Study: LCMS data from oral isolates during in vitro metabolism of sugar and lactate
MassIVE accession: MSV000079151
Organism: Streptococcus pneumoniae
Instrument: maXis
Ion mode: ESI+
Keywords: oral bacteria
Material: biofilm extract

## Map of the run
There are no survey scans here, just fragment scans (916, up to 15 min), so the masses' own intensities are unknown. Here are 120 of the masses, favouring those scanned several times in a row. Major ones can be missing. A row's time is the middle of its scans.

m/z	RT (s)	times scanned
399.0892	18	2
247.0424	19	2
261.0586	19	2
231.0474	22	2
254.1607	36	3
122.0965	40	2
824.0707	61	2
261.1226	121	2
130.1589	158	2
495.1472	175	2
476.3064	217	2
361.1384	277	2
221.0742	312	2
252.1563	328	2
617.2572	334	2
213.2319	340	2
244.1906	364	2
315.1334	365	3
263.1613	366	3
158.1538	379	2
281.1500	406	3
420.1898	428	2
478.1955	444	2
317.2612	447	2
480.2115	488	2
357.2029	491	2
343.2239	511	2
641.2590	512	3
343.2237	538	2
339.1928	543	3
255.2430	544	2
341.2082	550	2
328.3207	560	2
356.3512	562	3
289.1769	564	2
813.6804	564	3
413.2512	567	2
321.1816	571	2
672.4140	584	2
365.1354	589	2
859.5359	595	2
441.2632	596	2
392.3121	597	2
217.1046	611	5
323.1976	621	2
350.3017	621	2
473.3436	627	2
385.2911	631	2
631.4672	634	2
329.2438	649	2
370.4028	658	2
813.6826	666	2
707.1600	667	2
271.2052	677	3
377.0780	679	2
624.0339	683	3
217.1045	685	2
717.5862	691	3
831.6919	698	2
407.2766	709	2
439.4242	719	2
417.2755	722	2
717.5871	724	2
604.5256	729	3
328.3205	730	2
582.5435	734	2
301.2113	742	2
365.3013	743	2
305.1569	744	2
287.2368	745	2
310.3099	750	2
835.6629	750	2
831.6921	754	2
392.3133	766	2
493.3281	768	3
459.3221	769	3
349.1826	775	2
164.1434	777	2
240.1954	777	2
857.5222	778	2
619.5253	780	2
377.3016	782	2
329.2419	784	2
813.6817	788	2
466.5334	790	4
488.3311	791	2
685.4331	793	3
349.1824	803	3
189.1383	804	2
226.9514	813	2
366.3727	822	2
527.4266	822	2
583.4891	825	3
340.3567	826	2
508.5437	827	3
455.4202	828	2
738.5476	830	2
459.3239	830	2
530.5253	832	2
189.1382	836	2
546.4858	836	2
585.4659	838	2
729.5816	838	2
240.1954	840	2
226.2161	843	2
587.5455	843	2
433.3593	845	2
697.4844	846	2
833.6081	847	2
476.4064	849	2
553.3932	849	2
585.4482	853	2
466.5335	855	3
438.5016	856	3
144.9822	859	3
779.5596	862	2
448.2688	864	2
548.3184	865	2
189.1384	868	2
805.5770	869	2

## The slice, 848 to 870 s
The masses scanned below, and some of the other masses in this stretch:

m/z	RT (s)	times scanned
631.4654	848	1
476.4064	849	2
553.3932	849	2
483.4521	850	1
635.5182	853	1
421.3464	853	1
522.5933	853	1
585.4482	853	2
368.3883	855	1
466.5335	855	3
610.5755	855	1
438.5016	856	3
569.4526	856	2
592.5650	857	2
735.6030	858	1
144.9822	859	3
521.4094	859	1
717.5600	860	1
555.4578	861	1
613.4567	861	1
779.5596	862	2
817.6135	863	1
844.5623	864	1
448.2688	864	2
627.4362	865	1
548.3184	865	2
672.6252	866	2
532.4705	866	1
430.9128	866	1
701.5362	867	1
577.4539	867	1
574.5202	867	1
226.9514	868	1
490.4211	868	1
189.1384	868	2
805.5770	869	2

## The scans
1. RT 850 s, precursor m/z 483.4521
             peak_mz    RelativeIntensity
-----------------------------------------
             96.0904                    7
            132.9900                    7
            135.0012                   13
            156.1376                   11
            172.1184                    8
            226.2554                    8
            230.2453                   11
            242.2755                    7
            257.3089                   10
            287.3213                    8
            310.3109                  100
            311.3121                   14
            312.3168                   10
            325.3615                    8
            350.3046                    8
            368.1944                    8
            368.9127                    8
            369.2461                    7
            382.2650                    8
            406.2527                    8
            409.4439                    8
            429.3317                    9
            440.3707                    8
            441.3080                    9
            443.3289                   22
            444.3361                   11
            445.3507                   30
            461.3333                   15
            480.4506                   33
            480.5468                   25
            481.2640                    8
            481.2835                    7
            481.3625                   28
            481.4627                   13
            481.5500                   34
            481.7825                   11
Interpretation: Tentative composition C29H59N2O3+. A better scan would help confirm this. Much of the strong signal is not assigned to this ion.

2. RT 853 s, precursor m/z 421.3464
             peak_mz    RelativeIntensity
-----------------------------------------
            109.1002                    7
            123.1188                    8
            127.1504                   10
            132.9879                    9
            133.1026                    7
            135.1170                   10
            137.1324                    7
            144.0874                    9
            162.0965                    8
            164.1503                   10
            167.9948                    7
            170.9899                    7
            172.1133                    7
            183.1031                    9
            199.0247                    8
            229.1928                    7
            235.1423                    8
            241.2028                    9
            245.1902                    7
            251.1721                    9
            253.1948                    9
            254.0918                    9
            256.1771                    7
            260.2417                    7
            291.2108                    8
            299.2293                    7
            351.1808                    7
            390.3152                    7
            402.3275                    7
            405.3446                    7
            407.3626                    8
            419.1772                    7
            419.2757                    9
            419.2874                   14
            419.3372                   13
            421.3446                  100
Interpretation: Tentative composition C30H45O+. A better scan would help confirm this.

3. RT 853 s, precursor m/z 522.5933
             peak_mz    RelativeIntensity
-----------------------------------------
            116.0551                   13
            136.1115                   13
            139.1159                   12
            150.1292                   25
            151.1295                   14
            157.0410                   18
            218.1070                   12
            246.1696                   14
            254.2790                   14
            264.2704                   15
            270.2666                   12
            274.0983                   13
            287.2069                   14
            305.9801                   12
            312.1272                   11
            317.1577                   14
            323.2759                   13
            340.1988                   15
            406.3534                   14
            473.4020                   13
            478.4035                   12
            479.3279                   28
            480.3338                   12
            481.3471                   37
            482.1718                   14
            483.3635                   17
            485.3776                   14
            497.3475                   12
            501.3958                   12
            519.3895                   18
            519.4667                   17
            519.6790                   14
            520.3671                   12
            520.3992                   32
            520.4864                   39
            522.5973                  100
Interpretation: Tentative composition C36H76N+. A better scan would help confirm this. Much of the strong signal is not assigned to this ion.

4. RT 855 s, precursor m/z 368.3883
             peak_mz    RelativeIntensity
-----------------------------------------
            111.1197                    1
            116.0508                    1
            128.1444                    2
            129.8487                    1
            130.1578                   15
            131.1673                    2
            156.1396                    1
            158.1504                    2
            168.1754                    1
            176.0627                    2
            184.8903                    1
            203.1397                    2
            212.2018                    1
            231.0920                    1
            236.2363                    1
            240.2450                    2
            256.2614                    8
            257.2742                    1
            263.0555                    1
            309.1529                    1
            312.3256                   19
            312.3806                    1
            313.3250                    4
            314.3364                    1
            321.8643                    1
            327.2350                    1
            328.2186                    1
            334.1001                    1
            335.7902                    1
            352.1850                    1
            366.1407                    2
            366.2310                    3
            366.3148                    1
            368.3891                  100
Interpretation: Tentative composition C24H50NO+. A better scan would help confirm this.

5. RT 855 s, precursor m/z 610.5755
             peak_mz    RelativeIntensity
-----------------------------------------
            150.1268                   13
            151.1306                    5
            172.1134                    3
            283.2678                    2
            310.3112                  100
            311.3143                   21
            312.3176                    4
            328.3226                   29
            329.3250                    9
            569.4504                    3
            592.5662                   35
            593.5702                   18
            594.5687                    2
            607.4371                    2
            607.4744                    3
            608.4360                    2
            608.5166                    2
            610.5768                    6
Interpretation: Assigned product ions: 592.5662 C38H74NO3+, 328.3226 C20H42NO2+, 310.3112 C20H40NO+, 150.1268 C10H16N+. C38H76NO4+; most likely C38H75NO4 as [M+H]+. No structure assigned.

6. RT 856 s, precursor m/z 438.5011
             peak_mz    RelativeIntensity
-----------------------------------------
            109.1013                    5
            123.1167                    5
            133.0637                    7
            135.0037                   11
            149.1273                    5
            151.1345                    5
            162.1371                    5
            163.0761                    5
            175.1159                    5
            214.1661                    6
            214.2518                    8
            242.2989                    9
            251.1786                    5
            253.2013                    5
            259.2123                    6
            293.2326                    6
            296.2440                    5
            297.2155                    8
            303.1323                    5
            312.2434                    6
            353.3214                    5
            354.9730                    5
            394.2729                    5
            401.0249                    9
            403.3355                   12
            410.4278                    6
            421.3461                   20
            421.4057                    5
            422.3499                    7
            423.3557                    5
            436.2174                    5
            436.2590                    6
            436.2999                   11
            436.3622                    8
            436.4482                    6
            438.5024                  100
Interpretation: Tentative composition C30H64N+. A better scan would help confirm this.

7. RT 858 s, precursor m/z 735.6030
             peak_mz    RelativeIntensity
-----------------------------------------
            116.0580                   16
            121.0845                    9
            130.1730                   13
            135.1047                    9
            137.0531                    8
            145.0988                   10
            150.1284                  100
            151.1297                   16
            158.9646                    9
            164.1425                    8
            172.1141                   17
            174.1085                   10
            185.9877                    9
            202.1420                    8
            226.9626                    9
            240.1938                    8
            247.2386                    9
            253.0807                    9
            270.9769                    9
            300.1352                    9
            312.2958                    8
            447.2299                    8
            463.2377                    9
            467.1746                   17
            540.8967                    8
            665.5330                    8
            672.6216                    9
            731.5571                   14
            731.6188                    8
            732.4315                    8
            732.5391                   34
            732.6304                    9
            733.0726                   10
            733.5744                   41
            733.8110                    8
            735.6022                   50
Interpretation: Small ions: 150.1284 C10H16N+, 121.0845 C5H13O3+.

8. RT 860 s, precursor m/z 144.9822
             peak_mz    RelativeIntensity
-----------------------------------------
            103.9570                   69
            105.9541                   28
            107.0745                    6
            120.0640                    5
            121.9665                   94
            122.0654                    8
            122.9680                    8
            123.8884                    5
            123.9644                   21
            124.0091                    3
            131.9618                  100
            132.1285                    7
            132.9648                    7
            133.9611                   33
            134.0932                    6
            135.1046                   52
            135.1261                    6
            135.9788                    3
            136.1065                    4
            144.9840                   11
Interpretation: Reads as inorganic or metal-containing ion.

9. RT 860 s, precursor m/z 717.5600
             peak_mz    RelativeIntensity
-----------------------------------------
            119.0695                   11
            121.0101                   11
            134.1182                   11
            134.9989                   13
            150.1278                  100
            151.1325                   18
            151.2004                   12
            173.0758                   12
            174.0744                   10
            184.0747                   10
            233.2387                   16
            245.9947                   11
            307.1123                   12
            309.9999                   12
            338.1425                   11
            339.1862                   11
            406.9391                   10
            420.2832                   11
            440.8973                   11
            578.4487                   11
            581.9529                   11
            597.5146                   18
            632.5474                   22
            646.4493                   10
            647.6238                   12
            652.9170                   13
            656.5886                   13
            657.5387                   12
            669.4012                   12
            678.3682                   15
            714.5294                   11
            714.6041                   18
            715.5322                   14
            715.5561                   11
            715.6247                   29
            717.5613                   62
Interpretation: Losses from the precursor: C2H4O2 to 657.5387. Small ions: 134.1182 C6H16NO2+, 119.0695 C5H11O3+.

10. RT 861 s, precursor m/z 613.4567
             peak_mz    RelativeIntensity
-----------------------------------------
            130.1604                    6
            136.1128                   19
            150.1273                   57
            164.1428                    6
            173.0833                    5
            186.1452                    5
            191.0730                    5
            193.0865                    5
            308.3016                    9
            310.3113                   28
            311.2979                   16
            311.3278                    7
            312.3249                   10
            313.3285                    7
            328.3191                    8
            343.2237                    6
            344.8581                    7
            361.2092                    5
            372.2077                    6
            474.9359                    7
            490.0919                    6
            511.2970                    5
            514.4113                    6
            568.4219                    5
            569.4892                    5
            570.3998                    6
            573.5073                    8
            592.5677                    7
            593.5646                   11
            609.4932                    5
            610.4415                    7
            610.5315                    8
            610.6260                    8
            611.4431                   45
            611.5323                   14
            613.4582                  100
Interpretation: Small ions: 136.1128 C9H14N+, 130.1604 C8H20N+.

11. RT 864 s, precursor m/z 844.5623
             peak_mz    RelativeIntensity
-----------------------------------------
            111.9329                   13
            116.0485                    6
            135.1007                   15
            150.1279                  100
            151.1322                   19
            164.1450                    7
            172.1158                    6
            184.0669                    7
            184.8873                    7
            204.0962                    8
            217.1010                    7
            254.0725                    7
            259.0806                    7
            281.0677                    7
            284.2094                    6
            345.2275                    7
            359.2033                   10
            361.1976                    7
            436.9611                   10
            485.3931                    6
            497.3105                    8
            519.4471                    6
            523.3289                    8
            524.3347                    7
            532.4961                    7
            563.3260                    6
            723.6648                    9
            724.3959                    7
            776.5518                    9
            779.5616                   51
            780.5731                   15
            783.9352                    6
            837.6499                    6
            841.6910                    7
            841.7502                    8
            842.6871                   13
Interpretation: Small ions: 150.1279 C10H16N+, 135.1007 C6H15O3+.

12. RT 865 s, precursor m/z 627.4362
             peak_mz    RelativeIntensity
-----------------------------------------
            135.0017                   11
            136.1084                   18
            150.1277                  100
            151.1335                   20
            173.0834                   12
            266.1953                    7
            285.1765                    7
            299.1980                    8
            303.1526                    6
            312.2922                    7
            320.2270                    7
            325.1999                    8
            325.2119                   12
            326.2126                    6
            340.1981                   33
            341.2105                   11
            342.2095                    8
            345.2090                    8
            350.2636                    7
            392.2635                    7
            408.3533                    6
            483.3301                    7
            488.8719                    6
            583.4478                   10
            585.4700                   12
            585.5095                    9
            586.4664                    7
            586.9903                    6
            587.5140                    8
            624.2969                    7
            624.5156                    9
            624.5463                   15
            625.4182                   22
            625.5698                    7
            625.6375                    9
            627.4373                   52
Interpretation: Losses from the precursor: CO2 to 583.4478.

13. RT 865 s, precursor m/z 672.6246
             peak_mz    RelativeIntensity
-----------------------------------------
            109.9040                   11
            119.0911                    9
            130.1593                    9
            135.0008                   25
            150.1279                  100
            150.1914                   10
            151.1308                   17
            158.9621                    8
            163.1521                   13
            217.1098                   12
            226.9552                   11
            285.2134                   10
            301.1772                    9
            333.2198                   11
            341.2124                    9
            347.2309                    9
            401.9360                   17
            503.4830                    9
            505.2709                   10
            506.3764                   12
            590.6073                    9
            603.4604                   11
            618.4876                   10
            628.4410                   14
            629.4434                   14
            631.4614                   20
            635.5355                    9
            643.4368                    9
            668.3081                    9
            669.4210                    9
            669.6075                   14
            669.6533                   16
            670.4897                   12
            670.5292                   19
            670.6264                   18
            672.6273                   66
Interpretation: Tentative composition C42H83NNaO3+. This ion alone may not settle the call.

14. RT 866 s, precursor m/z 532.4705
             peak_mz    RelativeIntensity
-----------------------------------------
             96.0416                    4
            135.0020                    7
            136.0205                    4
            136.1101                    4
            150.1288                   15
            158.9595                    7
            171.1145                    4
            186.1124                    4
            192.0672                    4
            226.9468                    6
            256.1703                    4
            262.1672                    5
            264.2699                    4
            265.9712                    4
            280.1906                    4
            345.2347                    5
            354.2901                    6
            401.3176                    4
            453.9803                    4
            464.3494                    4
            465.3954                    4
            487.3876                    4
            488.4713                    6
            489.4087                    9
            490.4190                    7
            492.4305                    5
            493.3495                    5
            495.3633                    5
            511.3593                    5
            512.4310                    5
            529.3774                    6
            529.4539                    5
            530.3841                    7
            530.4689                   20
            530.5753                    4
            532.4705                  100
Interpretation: Tentative composition C32H63NNaO3+. This ion alone may not settle the call.

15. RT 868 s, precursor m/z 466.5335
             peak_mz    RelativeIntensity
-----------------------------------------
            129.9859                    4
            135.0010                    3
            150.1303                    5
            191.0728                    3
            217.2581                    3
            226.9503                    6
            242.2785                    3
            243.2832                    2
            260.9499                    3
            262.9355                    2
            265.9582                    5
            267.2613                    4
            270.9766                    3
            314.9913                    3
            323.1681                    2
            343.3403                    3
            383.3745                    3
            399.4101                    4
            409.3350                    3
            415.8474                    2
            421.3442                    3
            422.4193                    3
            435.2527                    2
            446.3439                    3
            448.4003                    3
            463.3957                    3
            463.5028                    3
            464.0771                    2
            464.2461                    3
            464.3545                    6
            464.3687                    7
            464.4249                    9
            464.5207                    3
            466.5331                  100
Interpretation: Tentative composition C32H68N+. A better scan would help confirm this.

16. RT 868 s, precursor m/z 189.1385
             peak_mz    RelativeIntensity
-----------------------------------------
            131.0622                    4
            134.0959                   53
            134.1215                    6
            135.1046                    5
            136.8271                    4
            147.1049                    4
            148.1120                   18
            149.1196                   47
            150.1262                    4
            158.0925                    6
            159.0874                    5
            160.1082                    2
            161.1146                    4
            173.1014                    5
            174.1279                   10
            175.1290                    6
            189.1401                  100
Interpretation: Composition C12H17N2+; not identified further. A better scan would help confirm this.

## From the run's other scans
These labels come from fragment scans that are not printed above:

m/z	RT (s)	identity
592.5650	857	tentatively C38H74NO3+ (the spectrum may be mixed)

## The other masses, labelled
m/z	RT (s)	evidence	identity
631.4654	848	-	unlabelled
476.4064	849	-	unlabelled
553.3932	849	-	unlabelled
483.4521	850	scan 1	tentatively C29H59N2O3+ (the spectrum may be mixed)
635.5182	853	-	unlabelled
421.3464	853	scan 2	tentatively C30H45O+
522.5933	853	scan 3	tentatively C36H76N+ (the spectrum may be mixed)
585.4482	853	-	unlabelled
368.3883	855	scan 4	tentatively C24H50NO+
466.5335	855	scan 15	tentatively C32H68N+
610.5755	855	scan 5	probably C38H75NO4 [M+H]+
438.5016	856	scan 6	tentatively C30H64N+
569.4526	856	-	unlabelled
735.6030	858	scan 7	unlabelled
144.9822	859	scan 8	probably an inorganic or metal-containing ion
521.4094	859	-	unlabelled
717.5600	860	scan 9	unlabelled
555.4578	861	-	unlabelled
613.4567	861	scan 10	unlabelled
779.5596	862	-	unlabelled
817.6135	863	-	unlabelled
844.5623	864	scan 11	unlabelled
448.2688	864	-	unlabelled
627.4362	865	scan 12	unlabelled
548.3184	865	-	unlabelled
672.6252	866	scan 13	tentatively C42H83NNaO3+
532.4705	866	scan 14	tentatively C32H63NNaO3+
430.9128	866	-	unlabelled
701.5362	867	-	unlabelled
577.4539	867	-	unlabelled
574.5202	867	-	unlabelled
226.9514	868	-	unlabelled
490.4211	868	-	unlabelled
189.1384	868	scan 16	probably C12H17N2+
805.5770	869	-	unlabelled